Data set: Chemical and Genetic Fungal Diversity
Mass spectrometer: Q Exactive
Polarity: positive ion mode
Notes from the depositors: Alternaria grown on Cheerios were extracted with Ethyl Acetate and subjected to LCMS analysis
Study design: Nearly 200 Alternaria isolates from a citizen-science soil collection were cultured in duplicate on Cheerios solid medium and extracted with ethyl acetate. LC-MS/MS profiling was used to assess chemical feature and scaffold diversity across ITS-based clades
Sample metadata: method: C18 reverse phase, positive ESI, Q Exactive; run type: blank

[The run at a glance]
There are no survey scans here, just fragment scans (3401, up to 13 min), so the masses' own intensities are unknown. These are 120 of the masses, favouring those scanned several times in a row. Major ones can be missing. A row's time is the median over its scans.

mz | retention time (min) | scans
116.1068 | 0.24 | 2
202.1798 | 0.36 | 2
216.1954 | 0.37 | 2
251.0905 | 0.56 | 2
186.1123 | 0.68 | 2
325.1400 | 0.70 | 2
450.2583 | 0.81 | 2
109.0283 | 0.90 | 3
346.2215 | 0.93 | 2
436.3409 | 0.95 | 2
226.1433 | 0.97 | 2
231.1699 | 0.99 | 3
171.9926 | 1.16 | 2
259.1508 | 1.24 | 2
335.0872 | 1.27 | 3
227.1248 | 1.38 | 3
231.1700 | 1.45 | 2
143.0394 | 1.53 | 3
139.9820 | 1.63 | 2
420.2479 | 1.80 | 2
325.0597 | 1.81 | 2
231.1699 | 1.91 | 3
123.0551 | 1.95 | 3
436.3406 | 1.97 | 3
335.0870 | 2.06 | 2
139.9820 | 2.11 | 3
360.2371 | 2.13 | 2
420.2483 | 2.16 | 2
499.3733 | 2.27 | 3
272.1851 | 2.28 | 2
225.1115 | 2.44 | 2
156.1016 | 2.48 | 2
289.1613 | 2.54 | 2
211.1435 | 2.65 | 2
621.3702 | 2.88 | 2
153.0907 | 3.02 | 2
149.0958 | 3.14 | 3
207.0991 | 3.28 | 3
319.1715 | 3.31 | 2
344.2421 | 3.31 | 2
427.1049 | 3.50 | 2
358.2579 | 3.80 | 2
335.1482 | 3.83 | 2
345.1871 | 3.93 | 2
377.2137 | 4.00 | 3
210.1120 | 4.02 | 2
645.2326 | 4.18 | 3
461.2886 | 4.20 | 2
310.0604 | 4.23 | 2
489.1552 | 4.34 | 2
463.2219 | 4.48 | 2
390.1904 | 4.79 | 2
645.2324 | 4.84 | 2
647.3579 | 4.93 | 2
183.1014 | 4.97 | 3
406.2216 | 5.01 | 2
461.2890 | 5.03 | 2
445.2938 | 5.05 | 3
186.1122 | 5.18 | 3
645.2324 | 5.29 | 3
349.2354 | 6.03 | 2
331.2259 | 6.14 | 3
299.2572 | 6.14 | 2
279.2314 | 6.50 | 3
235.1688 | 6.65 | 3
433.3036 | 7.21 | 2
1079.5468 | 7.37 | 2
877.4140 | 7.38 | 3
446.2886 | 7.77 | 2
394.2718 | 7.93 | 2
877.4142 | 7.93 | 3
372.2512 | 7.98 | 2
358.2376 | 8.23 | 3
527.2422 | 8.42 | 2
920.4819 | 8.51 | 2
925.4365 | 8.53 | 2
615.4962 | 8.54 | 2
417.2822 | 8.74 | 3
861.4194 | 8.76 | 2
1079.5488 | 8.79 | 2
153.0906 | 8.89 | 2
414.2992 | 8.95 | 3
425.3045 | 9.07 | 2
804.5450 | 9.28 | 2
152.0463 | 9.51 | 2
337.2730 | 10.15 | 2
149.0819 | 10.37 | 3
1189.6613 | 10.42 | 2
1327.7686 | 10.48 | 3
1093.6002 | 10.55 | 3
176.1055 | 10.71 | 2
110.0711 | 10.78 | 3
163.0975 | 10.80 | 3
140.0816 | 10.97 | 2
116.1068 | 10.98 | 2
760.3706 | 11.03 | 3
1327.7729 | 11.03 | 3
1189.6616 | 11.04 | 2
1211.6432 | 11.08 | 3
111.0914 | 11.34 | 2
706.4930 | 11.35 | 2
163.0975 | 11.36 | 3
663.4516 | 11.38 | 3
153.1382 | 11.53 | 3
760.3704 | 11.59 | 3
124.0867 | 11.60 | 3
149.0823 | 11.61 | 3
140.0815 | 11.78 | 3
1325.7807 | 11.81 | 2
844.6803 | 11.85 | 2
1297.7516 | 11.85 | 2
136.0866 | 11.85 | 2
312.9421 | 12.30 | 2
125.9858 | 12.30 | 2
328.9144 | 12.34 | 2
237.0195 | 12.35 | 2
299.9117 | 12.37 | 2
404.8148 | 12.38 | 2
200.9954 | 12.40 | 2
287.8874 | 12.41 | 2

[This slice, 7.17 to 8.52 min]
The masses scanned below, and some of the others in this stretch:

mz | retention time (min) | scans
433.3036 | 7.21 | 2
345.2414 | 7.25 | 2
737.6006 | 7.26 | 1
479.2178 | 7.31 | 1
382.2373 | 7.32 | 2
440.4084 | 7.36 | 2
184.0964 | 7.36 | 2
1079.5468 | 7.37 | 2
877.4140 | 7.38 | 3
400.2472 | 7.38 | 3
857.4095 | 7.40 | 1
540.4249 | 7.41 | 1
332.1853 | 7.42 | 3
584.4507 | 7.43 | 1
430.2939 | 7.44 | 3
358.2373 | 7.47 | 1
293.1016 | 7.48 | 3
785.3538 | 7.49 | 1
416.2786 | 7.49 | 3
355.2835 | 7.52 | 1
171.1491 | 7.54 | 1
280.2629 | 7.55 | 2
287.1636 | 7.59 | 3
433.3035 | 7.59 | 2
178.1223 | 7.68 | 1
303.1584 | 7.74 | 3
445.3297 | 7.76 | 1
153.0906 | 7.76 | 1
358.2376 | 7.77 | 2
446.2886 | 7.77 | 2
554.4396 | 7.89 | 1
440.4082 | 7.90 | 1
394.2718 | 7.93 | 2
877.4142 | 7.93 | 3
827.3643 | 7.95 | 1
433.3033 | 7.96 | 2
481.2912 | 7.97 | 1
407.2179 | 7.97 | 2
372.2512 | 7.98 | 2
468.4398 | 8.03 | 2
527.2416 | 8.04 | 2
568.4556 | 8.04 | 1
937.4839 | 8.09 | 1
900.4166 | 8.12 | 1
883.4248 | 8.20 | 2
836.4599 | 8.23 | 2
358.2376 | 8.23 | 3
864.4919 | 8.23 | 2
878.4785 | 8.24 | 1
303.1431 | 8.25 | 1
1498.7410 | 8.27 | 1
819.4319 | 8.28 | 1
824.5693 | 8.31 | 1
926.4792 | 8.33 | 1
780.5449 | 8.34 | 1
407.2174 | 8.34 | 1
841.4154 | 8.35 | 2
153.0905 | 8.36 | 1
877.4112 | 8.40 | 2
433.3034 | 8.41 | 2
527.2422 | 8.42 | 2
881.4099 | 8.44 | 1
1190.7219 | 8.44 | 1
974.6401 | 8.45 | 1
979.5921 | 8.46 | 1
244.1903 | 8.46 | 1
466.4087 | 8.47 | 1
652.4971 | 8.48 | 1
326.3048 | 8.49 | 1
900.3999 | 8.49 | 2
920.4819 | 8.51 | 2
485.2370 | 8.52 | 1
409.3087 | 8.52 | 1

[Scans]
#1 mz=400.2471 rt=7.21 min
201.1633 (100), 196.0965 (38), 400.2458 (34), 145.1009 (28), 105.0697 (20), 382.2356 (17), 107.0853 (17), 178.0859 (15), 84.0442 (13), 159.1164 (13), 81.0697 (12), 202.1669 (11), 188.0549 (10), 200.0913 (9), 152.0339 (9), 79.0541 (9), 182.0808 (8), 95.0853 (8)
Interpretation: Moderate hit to Altersetin, C1(C=CC=CC)C=CC2CC(C)CCC2C1(C)C(O)=C1C(=O)C(C(C)O)N=C1O; C24H33NO4 as [M+H]+. The formula is firmer than the structure. The isomer CC=CC=CC1C=CC2CC(C)CCC2C1(C)C(=O)c1c(O)[nH]c(C(C)O)c1O fits about as well. Class: Organoheterocyclic compounds > Pyrrolines.
Peaks:
m/z 400.2458 C24H34NO4+ (precursor)
m/z 382.2356 C24H32NO3+ (H2O lost)
m/z 201.1633 C15H21+
m/z 196.0965 C10H14NO3+
m/z 182.0808 C9H12NO3+
m/z 178.0859 C10H12NO2+
m/z 159.1164 C12H15+
m/z 152.0339 C7H6NO3+
m/z 145.1009 C11H13+
m/z 107.0853 C8H11+
m/z 105.0697 C8H9+
m/z 95.0853 C7H11+
m/z 84.0442 C4H6NO+
m/z 81.0697 C6H9+
m/z 79.0541 C6H7+

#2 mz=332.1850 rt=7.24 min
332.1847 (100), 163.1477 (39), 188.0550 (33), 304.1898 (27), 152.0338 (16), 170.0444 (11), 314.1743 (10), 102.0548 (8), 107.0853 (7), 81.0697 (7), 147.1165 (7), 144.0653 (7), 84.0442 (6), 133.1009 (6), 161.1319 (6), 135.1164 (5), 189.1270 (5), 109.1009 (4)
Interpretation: The ion is C19H26NO4+. Confidence 1.00.
Peaks:
m/z 332.1847 C19H26NO4+ (precursor)
m/z 314.1743 C19H24NO3+ (H2O lost)
m/z 304.1898 C18H26NO3+ (CO lost)
m/z 189.1270 C13H17O+
m/z 170.0444 C7H8NO4+
m/z 163.1477 C12H19+
m/z 161.1319 C12H17+
m/z 152.0338 C7H6NO3+
m/z 147.1165 C11H15+
m/z 144.0653 C6H10NO3+
m/z 135.1164 C10H15+
m/z 133.1009 C10H13+
m/z 109.1009 C8H13+
m/z 107.0853 C8H11+
m/z 102.0548 C4H8NO2+
m/z 84.0442 C4H6NO+
m/z 81.0697 C6H9+

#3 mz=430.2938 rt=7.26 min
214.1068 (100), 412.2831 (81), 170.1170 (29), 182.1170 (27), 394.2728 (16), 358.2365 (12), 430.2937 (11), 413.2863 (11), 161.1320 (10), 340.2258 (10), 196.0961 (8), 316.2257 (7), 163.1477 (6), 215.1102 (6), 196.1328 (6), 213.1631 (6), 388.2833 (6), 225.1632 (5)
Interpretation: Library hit: CCC(C)c1c(O)c(C(=O)C2C3C(C)CC(C)CC3C=CC2C2(C)OC2C)c(O)n1C; C26H39NO4; [M+H]+.
Peaks:
m/z 430.2937 C26H40NO4+ (precursor)
m/z 412.2831 C26H38NO3+ (H2O lost)
m/z 394.2728 C26H36NO2+ (2 H2O lost)
m/z 388.2833 C24H38NO3+ (C2H2O lost)
m/z 358.2365 C22H32NO3+ (piece *C1C=CC2CC(C)CC(C)C2C1C(=O)c1c(O)c(C(C)CC)n(C)c1O)
m/z 340.2258 C22H30NO2+ (C4H10O2 lost)
m/z 316.2257 C20H30NO2+
m/z 225.1632 C17H21+
m/z 214.1068 C10H16NO4+
m/z 213.1631 C16H21+
m/z 196.1328 C11H18NO2+
m/z 196.0961 C10H14NO3+ (piece *C(=O)c1c(O)c(C(C)CC)n(C)c1O)
m/z 182.1170 C10H16NO2+
m/z 170.1170 C9H16NO2+ (piece *c1c(O)c(C(C)CC)n(C)c1O)
m/z 163.1477 C12H19+
m/z 161.1320 C12H17+

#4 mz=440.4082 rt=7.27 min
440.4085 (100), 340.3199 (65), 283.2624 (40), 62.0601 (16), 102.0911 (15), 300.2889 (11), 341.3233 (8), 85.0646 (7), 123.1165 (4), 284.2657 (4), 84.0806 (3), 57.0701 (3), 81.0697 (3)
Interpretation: C27H54NO3+; most likely C27H53NO3 as [M+H]+. No structure assigned. Confidence 0.98. Class: Fatty Acyls.
Peaks:
m/z 440.4085 C27H54NO3+ (precursor)
m/z 340.3199 C21H42NO2+
m/z 300.2889 C18H38NO2+
m/z 283.2624 C18H35O2+
m/z 123.1165 C9H15+
m/z 102.0911 C5H12NO+
m/z 85.0646 C5H9O+
m/z 84.0806 C5H10N+
m/z 81.0697 C6H9+
m/z 62.0601 C2H8NO+
m/z 57.0701 C4H9+
Candidates for C27H53NO3 [M+H]+, with the chance of each:
0.20 CCCCCCCCCCCCCCCC(=O)OCCN1C(C)(C)CC(O)CC1(C)C (in silico)
0.80 none of these

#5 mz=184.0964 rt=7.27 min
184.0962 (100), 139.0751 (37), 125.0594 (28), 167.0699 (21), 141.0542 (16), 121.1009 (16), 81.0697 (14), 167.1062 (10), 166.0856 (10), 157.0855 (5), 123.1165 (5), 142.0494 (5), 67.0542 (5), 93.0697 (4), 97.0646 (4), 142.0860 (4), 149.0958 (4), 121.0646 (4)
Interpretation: C9H14NO3+; most likely C9H13NO3 as [M+H]+. No structure assigned. Confidence 0.93.
Peaks:
m/z 184.0962 C9H14NO3+ (precursor)
m/z 167.0699 C9H11O3+ (NH3 lost)
m/z 166.0856 C9H12NO2+ (H2O lost)
m/z 157.0855 C8H13O3+ (HCN lost)
m/z 142.0860 C7H12NO2+ (C2H2O lost)
m/z 142.0494 C6H8NO3+ (C3H6 lost)
m/z 141.0542 C7H9O3+ (C2H5N lost)
m/z 139.0751 C8H11O2+ (CH3NO lost)
m/z 125.0594 C7H9O2+ (C2H5NO lost)
m/z 121.0646 C8H9O+ (CH5NO2 lost)
m/z 97.0646 C6H9O+ (C3H5NO2 lost)
m/z 93.0697 C7H9+ (C2H5NO3 lost)
m/z 81.0697 C6H9+
m/z 67.0542 C5H7+
Candidates for C9H13NO3 [M+H]+, with the chance of each:
0.20 3-Aipta, CC(=O)C1=C(O)C(C(C)C)NC1=O
0.80 none of these

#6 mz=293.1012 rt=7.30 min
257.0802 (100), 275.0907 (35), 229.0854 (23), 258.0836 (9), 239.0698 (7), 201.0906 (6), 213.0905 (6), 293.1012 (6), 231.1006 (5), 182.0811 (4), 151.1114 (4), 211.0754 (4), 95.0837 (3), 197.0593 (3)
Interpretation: Tentative: Altenuene (C15H16O6, [M+H]+), COc1cc(O)c2c(c1)C1=CC(O)C(O)CC1(C)OC2=O, or a close isomer. Class: Benzopyrans.
Peaks:
m/z 293.1012 C15H17O6+ (precursor)
m/z 275.0907 C15H15O5+ (H2O lost)
m/z 257.0802 C15H13O4+ (2 H2O lost)
m/z 239.0698 C15H11O3+ (3 H2O lost)
m/z 231.1006 C14H15O3+ (CH2O3 lost)
m/z 229.0854 C14H13O3+ (CH2O2 + H2O lost)
m/z 213.0905 C14H13O2+ (CH4O4 lost)
m/z 211.0754 C14H11O2+
m/z 201.0906 C13H13O2+ (C2H4O4 lost)
m/z 197.0593 C13H9O2+

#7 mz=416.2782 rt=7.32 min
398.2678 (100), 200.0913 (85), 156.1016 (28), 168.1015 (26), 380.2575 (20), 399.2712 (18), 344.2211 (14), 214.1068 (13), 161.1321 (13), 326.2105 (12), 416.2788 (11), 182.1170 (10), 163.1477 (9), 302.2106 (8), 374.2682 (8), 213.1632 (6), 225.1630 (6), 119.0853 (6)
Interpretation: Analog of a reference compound (CCC(C)c1c(O)c(C(=O)C2C3C(C)CC(C)CC3C=CC2C2(C)OC2C)c(O)n1C); mass difference -14.0157, -CH2. Formula C25H37NO4, [M+H]+. Suggests one CH2 fewer (demethylated form or lower homolog). The scaffold is a hypothesis.
Peaks:
m/z 416.2788 C25H38NO4+ (precursor)
m/z 398.2678 C25H36NO3+ (H2O lost)
m/z 380.2575 C25H34NO2+ (2 H2O lost)
m/z 374.2682 C23H36NO3+ (C2H2O lost)
m/z 344.2211 C21H30NO3+ (C4H8O lost)
m/z 326.2105 C21H28NO2+ (C4H10O2 lost)
m/z 302.2106 C19H28NO2+
m/z 225.1630 C17H21+
m/z 214.1068 C10H16NO4+
m/z 213.1632 C16H21+
m/z 200.0913 C9H14NO4+
m/z 182.1170 C10H16NO2+
m/z 168.1015 C9H14NO2+
m/z 163.1477 C12H19+
m/z 161.1321 C12H17+
m/z 156.1016 C8H14NO2+
m/z 119.0853 C9H11+

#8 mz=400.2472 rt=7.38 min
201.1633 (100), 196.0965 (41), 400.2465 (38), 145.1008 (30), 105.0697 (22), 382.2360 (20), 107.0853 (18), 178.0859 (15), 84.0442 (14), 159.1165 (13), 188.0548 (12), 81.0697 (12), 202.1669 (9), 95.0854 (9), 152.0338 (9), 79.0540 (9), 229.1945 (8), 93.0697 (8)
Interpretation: Tentative: Altersetin (C24H33NO4, [M+H]+), CC=CC=CC1C=CC2CC(C)CCC2C1(C)C(O)=C1C(=O)C(C(C)O)N=C1O, or a close isomer. The isomer CC=CC=CC1C=CC2CC(C)CCC2C1(C)C(=O)c1c(O)[nH]c(C(C)O)c1O fits about as well. (Pyrrolines).
Peaks:
m/z 400.2465 C24H34NO4+ (precursor)
m/z 382.2360 C24H32NO3+ (H2O lost)
m/z 201.1633 C15H21+
m/z 196.0965 C10H14NO3+
m/z 178.0859 C10H12NO2+
m/z 159.1165 C12H15+
m/z 152.0338 C7H6NO3+
m/z 145.1008 C11H13+
m/z 107.0853 C8H11+
m/z 105.0697 C8H9+
m/z 95.0854 C7H11+
m/z 93.0697 C7H9+
m/z 84.0442 C4H6NO+
m/z 81.0697 C6H9+
m/z 79.0540 C6H7+

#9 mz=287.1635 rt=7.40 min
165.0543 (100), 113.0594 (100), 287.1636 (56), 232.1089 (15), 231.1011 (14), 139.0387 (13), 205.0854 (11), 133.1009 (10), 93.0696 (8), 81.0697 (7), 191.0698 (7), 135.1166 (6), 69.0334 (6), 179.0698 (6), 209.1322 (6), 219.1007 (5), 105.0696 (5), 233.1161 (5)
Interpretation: The ion is C18H23O3+. Confidence 0.99.
Peaks:
m/z 287.1636 C18H23O3+ (precursor)
m/z 233.1161 C14H17O3+ (C4H6 lost)
m/z 232.1089 C14H16O3+•
m/z 231.1011 C14H15O3+ (C4H8 lost)
m/z 219.1007 C13H15O3+ (C5H8 lost)
m/z 209.1322 C16H17+ (C2H6O3 lost)
m/z 205.0854 C12H13O3+ (C6H10 lost)
m/z 191.0698 C11H11O3+ (C7H12 lost)
m/z 179.0698 C10H11O3+
m/z 165.0543 C9H9O3+
m/z 139.0387 C7H7O3+
m/z 135.1166 C10H15+
m/z 133.1009 C10H13+
m/z 113.0594 C6H9O2+
m/z 105.0696 C8H9+
m/z 93.0696 C7H9+
m/z 81.0697 C6H9+
m/z 69.0334 C4H5O+

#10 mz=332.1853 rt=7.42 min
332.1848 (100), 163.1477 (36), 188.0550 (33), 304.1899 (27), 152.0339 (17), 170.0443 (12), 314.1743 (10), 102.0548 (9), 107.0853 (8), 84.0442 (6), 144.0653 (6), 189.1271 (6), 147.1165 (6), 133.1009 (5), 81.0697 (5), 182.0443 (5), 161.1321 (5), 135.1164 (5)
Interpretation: The ion is C19H26NO4+. Confidence 1.00.
Peaks:
m/z 332.1848 C19H26NO4+ (precursor)
m/z 314.1743 C19H24NO3+ (H2O lost)
m/z 304.1899 C18H26NO3+ (CO lost)
m/z 189.1271 C13H17O+
m/z 182.0443 C8H8NO4+
m/z 170.0443 C7H8NO4+
m/z 163.1477 C12H19+
m/z 161.1321 C12H17+
m/z 152.0339 C7H6NO3+
m/z 147.1165 C11H15+
m/z 144.0653 C6H10NO3+
m/z 135.1164 C10H15+
m/z 133.1009 C10H13+
m/z 107.0853 C8H11+
m/z 102.0548 C4H8NO2+
m/z 84.0442 C4H6NO+
m/z 81.0697 C6H9+

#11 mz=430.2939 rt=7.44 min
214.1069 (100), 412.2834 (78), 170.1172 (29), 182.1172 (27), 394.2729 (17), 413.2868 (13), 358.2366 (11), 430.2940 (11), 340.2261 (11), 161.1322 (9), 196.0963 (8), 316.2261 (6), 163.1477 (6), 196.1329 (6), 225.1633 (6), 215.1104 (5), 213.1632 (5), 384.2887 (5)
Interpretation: C26H39NO4, [M+H]+, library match (level 2). SMILES CCC(C)c1c(O)c(C(=O)C2C3C(C)CC(C)CC3C=CC2C2(C)OC2C)c(O)n1C.
Peaks:
m/z 430.2940 C26H40NO4+ (precursor)
m/z 412.2834 C26H38NO3+ (H2O lost)
m/z 394.2729 C26H36NO2+ (2 H2O lost)
m/z 384.2887 C25H38NO2+ (CH2O2 lost)
m/z 358.2366 C22H32NO3+ (piece *C1C=CC2CC(C)CC(C)C2C1C(=O)c1c(O)c(C(C)CC)n(C)c1O)
m/z 340.2261 C22H30NO2+ (C4H10O2 lost)
m/z 316.2261 C20H30NO2+
m/z 225.1633 C17H21+
m/z 214.1069 C10H16NO4+
m/z 213.1632 C16H21+
m/z 196.1329 C11H18NO2+
m/z 196.0963 C10H14NO3+ (piece *C(=O)c1c(O)c(C(C)CC)n(C)c1O)
m/z 182.1172 C10H16NO2+
m/z 170.1172 C9H16NO2+ (piece *c1c(O)c(C(C)CC)n(C)c1O)
m/z 163.1477 C12H19+
m/z 161.1322 C12H17+

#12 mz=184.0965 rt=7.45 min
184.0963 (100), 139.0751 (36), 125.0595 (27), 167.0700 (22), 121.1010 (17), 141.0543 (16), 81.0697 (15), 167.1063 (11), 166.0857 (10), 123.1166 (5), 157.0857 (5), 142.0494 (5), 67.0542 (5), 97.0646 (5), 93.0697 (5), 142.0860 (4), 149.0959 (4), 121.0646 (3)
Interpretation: C9H14NO3+; most likely C9H13NO3 as [M+H]+. No structure assigned. Confidence 0.93.
Peaks:
m/z 184.0963 C9H14NO3+ (precursor)
m/z 167.0700 C9H11O3+ (NH3 lost)
m/z 166.0857 C9H12NO2+ (H2O lost)
m/z 157.0857 C8H13O3+ (HCN lost)
m/z 142.0860 C7H12NO2+ (C2H2O lost)
m/z 142.0494 C6H8NO3+ (C3H6 lost)
m/z 141.0543 C7H9O3+ (C2H5N lost)
m/z 139.0751 C8H11O2+ (CH3NO lost)
m/z 125.0595 C7H9O2+ (C2H5NO lost)
m/z 121.0646 C8H9O+ (CH5NO2 lost)
m/z 97.0646 C6H9O+ (C3H5NO2 lost)
m/z 93.0697 C7H9+ (C2H5NO3 lost)
m/z 81.0697 C6H9+
m/z 67.0542 C5H7+
Candidates for C9H13NO3 [M+H]+, with the chance of each:
0.20 3-Aipta, CC(=O)C1=C(O)C(C(C)C)NC1=O
0.80 none of these

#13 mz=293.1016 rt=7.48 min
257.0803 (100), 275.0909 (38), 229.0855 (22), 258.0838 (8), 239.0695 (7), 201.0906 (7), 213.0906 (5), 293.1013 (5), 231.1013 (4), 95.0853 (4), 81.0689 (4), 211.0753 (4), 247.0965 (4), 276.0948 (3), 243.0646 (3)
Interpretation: Formula C15H16O6, ion [M+H]+. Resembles Altenuene (COc1cc(O)c2c(c1)C1=CC(O)C(O)CC1(C)OC2=O) but not peak for peak; possibly an isomer. Compound class: Benzopyrans.
Peaks:
m/z 293.1013 C15H17O6+ (precursor)
m/z 275.0909 C15H15O5+ (H2O lost)
m/z 257.0803 C15H13O4+ (2 H2O lost)
m/z 247.0965 C14H15O4+ (CH2O2 lost)
m/z 239.0695 C15H11O3+ (3 H2O lost)
m/z 231.1013 C14H15O3+ (CH2O3 lost)
m/z 229.0855 C14H13O3+ (CH2O2 + H2O lost)
m/z 213.0906 C14H13O2+ (CH4O4 lost)

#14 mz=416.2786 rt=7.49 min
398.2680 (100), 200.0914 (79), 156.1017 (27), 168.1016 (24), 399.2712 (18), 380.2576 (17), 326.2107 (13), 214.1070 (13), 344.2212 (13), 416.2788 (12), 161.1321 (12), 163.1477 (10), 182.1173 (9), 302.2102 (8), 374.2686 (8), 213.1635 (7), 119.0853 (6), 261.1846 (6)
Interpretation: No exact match. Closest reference: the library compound, CCC(C)c1c(O)c(C(=O)C2C3C(C)CC(C)CC3C=CC2C2(C)OC2C)c(O)n1C ([M+H]+ 430.2952), shifted by -14.0157 (-CH2). That gives C25H37NO4 ([M+H]+). Suggests one CH2 fewer (demethylated form or lower homolog). The scaffold is a hypothesis.
Peaks:
m/z 416.2788 C25H38NO4+ (precursor)
m/z 398.2680 C25H36NO3+ (H2O lost)
m/z 380.2576 C25H34NO2+ (2 H2O lost)
m/z 374.2686 C23H36NO3+ (C2H2O lost)
m/z 344.2212 C21H30NO3+ (C4H8O lost)
m/z 326.2107 C21H28NO2+ (C4H10O2 lost)
m/z 302.2102 C19H28NO2+
m/z 261.1846 C17H25O2+
m/z 214.1070 C10H16NO4+
m/z 213.1635 C16H21+
m/z 200.0914 C9H14NO4+
m/z 182.1173 C10H16NO2+
m/z 168.1016 C9H14NO2+
m/z 163.1477 C12H19+
m/z 161.1321 C12H17+
m/z 156.1017 C8H14NO2+
m/z 119.0853 C9H11+

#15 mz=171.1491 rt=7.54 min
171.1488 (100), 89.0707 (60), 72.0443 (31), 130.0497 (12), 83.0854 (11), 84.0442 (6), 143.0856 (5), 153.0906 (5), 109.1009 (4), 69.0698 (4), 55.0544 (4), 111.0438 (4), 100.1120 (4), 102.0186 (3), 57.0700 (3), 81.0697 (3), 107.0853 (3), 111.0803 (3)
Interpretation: C9H19N2O+; most likely C9H18N2O as [M+H]+. No structure assigned. Confidence 0.94.
Peaks:
m/z 171.1488 C9H19N2O+ (precursor)
m/z 111.0803 C7H11O+ (C2H8N2 lost)
m/z 109.1009 C8H13+ (CH6N2O lost)
m/z 107.0853 C8H11+
m/z 100.1120 C6H14N+ (C3H5NO lost)
m/z 89.0707 C3H9N2O+ (C6H10 lost)
m/z 84.0442 C4H6NO+ (C5H13N lost)
m/z 83.0854 C6H11+ (C3H8N2O lost)
m/z 81.0697 C6H9+ (C3H10N2O lost)
m/z 72.0443 C3H6NO+ (C6H13N lost)
m/z 69.0698 C5H9+
m/z 57.0700 C4H9+
m/z 55.0544 C4H7+
Candidates for C9H18N2O [M+H]+, with the chance of each:
0.14 3-Cyclohexyl-1,1-dimethylurea, CN(C)C(=O)NC1CCCCC1
0.86 none of these

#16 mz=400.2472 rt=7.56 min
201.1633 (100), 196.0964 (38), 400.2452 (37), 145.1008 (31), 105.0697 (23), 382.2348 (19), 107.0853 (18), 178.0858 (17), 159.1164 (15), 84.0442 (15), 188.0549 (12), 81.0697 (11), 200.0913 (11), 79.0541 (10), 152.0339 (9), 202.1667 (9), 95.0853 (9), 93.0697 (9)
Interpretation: Altersetin, C24H33NO4, [M+H]+, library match (level 2). SMILES CC=CC=CC1C=CC2CC(C)CCC2C1(C)C(O)=C1C(=O)C(C(C)O)N=C1O Alternative with the same formula: CC=CC=CC1C=CC2CC(C)CCC2C1(C)C(=O)c1c(O)[nH]c(C(C)O)c1O. (Organoheterocyclic compounds / Pyrrolines).
Peaks:
m/z 400.2452 C24H34NO4+ (precursor)
m/z 201.1633 C15H21+
m/z 196.0964 C10H14NO3+
m/z 178.0858 C10H12NO2+
m/z 159.1164 C12H15+
m/z 152.0339 C7H6NO3+
m/z 145.1008 C11H13+
m/z 107.0853 C8H11+
m/z 105.0697 C8H9+
m/z 95.0853 C7H11+
m/z 93.0697 C7H9+
m/z 84.0442 C4H6NO+
m/z 81.0697 C6H9+
m/z 79.0541 C6H7+

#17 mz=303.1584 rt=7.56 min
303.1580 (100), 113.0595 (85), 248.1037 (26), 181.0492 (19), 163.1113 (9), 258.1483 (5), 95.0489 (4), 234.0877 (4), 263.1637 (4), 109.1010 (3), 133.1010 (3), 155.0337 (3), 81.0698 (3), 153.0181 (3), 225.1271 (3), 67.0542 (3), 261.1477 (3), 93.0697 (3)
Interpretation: The ion is C18H23O4+. Confidence 0.98.
Peaks:
m/z 303.1580 C18H23O4+ (precursor)
m/z 248.1037 C14H16O4+•
m/z 181.0492 C9H9O4+
m/z 163.1113 C11H15O+
m/z 133.1010 C10H13+
m/z 113.0595 C6H9O2+
m/z 109.1010 C8H13+
m/z 95.0489 C6H7O+

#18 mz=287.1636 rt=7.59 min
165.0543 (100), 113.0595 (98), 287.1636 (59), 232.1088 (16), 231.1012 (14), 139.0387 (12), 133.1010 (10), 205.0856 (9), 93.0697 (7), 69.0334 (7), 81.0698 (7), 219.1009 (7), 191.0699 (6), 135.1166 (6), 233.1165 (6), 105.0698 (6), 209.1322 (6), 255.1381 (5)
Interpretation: The ion is C18H23O3+. Confidence 0.99.
Peaks:
m/z 287.1636 C18H23O3+ (precursor)
m/z 255.1381 C17H19O2+ (CH4O lost)
m/z 233.1165 C14H17O3+ (C4H6 lost)
m/z 232.1088 C14H16O3+•
m/z 231.1012 C14H15O3+ (C4H8 lost)
m/z 219.1009 C13H15O3+ (C5H8 lost)
m/z 209.1322 C16H17+ (C2H6O3 lost)
m/z 205.0856 C12H13O3+ (C6H10 lost)
m/z 191.0699 C11H11O3+ (C7H12 lost)
m/z 165.0543 C9H9O3+
m/z 139.0387 C7H7O3+
m/z 135.1166 C10H15+
m/z 133.1010 C10H13+
m/z 113.0595 C6H9O2+
m/z 105.0698 C8H9+
m/z 93.0697 C7H9+
m/z 81.0698 C6H9+
m/z 69.0334 C4H5O+

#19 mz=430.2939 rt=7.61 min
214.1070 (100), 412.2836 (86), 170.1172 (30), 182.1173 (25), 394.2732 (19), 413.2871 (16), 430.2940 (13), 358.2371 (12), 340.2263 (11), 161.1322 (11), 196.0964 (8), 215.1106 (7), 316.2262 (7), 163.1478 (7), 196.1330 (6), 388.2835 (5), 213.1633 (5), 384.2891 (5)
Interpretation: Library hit: CCC(C)c1c(O)c(C(=O)C2C3C(C)CC(C)CC3C=CC2C2(C)OC2C)c(O)n1C; C26H39NO4; [M+H]+.
Peaks:
m/z 430.2940 C26H40NO4+ (precursor)
m/z 412.2836 C26H38NO3+ (H2O lost)
m/z 394.2732 C26H36NO2+ (2 H2O lost)
m/z 388.2835 C24H38NO3+ (C2H2O lost)
m/z 384.2891 C25H38NO2+ (CH2O2 lost)
m/z 358.2371 C22H32NO3+ (piece *C1C=CC2CC(C)CC(C)C2C1C(=O)c1c(O)c(C(C)CC)n(C)c1O)
m/z 340.2263 C22H30NO2+ (C4H10O2 lost)
m/z 316.2262 C20H30NO2+
m/z 214.1070 C10H16NO4+
m/z 213.1633 C16H21+
m/z 196.1330 C11H18NO2+
m/z 196.0964 C10H14NO3+ (piece *C(=O)c1c(O)c(C(C)CC)n(C)c1O)
m/z 182.1173 C10H16NO2+
m/z 170.1172 C9H16NO2+ (piece *c1c(O)c(C(C)CC)n(C)c1O)
m/z 163.1478 C12H19+
m/z 161.1322 C12H17+

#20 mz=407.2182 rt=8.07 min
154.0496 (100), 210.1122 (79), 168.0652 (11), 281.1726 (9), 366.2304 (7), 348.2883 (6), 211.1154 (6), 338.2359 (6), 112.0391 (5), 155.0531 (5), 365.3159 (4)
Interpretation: The ion is C24H32NaO4+. Another ion of the same compound would help confirm this. Much of the strong signal is not assigned to this ion.

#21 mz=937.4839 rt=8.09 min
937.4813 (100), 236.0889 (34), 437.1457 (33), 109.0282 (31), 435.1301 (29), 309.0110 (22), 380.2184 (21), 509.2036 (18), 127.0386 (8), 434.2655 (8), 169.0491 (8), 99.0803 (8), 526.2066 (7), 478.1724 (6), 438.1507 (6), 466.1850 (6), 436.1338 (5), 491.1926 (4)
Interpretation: Small ions: 127.0386 C6H7O3+, 109.0282 C6H5O2+, 99.0803 C6H11O+. No formula scored well. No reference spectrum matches.

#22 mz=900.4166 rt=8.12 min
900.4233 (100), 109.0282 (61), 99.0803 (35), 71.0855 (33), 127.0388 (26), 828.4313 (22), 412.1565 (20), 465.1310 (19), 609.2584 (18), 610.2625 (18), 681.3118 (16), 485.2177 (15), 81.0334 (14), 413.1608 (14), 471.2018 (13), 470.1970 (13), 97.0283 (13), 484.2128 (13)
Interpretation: Small ions: 127.0388 C6H7O3+, 109.0282 C6H5O2+, 99.0803 C6H11O+, 97.0283 C5H5O2+, 81.0334 C5H5O+, 71.0855 C5H11+. No formula scored well. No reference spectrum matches.

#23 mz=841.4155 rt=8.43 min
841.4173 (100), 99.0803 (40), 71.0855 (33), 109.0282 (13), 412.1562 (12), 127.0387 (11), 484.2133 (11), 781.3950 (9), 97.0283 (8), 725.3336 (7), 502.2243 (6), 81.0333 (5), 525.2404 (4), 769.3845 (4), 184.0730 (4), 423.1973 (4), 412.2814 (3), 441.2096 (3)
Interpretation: Tentative composition C40H66NaO17+. Confidence 0.64.
Peaks:
m/z 841.4173 C40H66NaO17+ (precursor)
m/z 781.3950 C38H62NaO15+ (C2H4O2 lost)
m/z 725.3336 C34H54NaO15+
m/z 423.1973 C20H32NaO8+
m/z 127.0387 C6H7O3+
m/z 109.0282 C6H5O2+
m/z 99.0803 C6H11O+
m/z 97.0283 C5H5O2+
m/z 81.0333 C5H5O+
m/z 71.0855 C5H11+

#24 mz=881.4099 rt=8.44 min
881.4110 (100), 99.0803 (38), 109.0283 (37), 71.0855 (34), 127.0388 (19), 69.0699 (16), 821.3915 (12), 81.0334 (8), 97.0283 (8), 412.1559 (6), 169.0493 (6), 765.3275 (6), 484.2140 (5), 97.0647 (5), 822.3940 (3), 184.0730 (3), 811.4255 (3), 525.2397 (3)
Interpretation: Losses from the precursor: C2H4O2 to 821.3915. Small ions: 169.0493 C8H9O4+, 127.0388 C6H7O3+, 109.0283 C6H5O2+, 99.0803 C6H11O+, 97.0647 C6H9O+, 97.0283 C5H5O2+, 81.0334 C5H5O+, 71.0855 C5H11+, 69.0699 C5H9+. No formula scored well. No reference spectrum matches.

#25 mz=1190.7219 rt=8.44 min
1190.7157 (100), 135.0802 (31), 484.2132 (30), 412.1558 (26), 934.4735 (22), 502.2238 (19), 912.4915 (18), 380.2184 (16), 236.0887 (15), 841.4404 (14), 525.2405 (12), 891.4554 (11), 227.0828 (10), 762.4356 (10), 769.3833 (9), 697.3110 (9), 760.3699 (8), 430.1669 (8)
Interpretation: Small ions: 135.0802 C9H11O+. No formula scored well. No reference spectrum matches.

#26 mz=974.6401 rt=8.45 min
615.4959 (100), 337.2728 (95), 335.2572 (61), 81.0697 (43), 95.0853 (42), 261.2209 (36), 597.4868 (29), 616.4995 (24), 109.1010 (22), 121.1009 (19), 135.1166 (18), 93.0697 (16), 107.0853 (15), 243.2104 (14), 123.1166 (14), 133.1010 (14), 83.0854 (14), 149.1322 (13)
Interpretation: Small ions: 149.1322 C11H17+, 135.1166 C10H15+, 133.1010 C10H13+, 123.1166 C9H15+, 121.1009 C9H13+, 109.1010 C8H13+, 107.0853 C8H11+, 95.0853 C7H11+, 93.0697 C7H9+, 83.0854 C6H11+, 81.0697 C6H9+. No formula scored well. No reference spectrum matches.

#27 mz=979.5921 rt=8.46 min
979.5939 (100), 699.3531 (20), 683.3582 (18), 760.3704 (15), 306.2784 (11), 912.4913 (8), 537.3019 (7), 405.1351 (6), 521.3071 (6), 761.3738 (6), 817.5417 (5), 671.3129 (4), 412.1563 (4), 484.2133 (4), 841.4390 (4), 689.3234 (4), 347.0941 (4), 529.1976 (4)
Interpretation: Losses from the precursor: C6H10O5 to 817.5417. No formula scored well. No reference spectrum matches.

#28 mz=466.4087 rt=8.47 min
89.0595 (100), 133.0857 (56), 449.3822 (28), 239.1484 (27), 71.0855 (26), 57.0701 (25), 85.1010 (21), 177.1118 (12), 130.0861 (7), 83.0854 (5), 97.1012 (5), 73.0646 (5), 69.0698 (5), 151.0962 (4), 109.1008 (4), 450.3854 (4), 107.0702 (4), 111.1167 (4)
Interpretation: Tentatively CCCCCCCCCCCCCCCOCCOCCOCCOCCOCCO or a related isomer (C25H52O6, [M+NH4]+). Confidence 0.56. Class: Organooxygen compounds.
Peaks:
m/z 449.3822 C25H53O6+ (NH3 lost)
m/z 239.1484 C10H23O6+
m/z 151.0962 C6H15O4+
m/z 109.1008 C8H13+
m/z 97.1012 C7H13+
m/z 85.1010 C6H13+
m/z 83.0854 C6H11+
m/z 73.0646 C4H9O+
m/z 71.0855 C5H11+
m/z 69.0698 C5H9+
m/z 57.0701 C4H9+

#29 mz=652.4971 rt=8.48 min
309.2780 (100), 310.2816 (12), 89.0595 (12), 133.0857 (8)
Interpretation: Tentatively CCCCCCCCC=CCCCCCCCC(=O)OCCOCCOCCOCCOCCOCCOCCOCCO or a related isomer (C34H66O10, [M+NH4]+). Confidence 0.59. Class: Fatty Acyls.
Peaks:
m/z 309.2780 C20H37O2+

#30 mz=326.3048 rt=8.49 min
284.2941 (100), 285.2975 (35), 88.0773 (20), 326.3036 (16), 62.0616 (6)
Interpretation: The ion is C20H40NO2+. A better scan would help confirm this. Confidence 0.98.
Peaks:
m/z 326.3036 C20H40NO2+ (precursor)
m/z 284.2941 C18H38NO+ (C2H2O lost)

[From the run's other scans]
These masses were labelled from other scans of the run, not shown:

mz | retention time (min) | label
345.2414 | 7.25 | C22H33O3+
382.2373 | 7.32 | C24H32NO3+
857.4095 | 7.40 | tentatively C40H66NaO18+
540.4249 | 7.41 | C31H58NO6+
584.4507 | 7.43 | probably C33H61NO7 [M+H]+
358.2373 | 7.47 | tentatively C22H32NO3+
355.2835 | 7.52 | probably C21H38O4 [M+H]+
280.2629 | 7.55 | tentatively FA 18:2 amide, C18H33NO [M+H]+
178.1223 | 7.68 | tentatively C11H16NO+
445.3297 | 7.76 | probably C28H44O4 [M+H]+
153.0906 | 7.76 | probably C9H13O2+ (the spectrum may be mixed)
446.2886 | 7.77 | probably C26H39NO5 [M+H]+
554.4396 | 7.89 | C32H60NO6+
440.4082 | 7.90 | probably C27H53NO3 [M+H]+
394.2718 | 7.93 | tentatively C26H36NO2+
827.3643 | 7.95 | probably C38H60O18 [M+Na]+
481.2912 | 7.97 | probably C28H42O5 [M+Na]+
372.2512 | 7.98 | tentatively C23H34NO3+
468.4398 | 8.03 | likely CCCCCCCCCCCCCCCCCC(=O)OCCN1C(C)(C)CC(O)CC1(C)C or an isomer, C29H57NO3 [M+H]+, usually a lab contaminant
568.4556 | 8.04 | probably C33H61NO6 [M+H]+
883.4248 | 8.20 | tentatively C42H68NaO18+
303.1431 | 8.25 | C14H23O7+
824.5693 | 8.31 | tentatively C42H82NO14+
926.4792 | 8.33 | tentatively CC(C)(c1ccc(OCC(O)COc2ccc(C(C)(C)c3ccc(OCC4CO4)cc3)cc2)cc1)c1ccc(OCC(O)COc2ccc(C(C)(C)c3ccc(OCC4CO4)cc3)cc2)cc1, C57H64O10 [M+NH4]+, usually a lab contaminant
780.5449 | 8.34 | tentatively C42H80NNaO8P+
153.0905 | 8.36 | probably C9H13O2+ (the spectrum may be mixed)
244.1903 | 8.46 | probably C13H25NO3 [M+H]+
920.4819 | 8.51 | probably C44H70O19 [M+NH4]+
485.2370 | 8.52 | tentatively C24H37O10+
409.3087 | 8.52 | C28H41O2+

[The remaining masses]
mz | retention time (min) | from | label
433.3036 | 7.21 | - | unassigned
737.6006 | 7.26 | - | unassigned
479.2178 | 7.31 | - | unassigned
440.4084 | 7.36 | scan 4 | probably C27H53NO3 [M+H]+
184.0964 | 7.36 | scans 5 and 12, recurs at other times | probably C9H13NO3 [M+H]+ (perhaps background, or a peak's tail)
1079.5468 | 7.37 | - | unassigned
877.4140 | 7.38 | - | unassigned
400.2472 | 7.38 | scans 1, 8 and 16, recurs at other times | putatively Altersetin or an isomer, C24H33NO4 [M+H]+ (perhaps background, or a peak's tail)
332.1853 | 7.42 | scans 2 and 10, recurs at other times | C19H26NO4+ (perhaps background, or a peak's tail)
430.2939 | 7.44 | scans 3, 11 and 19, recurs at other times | putatively CCC(C)c1c(O)c(C(=O)C2C3C(C)CC(C)CC3C=CC2C2(C)OC2C)c(O)n1C, C26H39NO4 [M+H]+ (perhaps background, or a peak's tail)
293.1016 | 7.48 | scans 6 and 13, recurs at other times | tentatively Altenuene or an isomer, C15H16O6 [M+H]+ (perhaps background, or a peak's tail)
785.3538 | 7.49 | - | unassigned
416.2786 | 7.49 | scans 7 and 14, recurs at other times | probably C25H37NO4 [M+H]+ (perhaps background, or a peak's tail)
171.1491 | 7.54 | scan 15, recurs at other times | probably C9H18N2O [M+H]+ (perhaps background, or a peak's tail)
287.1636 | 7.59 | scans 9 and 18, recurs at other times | C18H23O3+ (perhaps background, or a peak's tail)
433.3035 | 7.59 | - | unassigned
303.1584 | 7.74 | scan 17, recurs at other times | C18H23O4+ (perhaps background, or a peak's tail)
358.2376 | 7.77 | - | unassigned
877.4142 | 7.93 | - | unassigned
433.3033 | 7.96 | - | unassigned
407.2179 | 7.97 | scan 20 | probably C24H32NaO4+ (the spectrum may be mixed)
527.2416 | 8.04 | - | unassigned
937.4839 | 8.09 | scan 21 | unassigned
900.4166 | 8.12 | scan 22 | unassigned
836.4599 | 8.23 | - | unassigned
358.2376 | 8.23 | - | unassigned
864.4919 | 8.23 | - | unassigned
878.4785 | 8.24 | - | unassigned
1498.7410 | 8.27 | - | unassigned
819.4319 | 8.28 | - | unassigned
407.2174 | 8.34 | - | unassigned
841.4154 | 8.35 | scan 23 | tentatively C40H66NaO17+
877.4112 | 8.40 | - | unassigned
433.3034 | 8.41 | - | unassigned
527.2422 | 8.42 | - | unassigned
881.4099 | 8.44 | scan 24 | unassigned
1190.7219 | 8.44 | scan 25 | unassigned
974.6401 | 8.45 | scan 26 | unassigned
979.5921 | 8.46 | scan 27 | unassigned
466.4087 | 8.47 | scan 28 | tentatively CCCCCCCCCCCCCCCOCCOCCOCCOCCOCCO or an isomer, C25H52O6 [M+NH4]+, usually a lab contaminant
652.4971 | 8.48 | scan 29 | tentatively CCCCCCCCC=CCCCCCCCC(=O)OCCOCCOCCOCCOCCOCCOCCOCCO or an isomer, C34H66O10 [M+NH4]+, usually a lab contaminant
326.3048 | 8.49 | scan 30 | probably C20H40NO2+
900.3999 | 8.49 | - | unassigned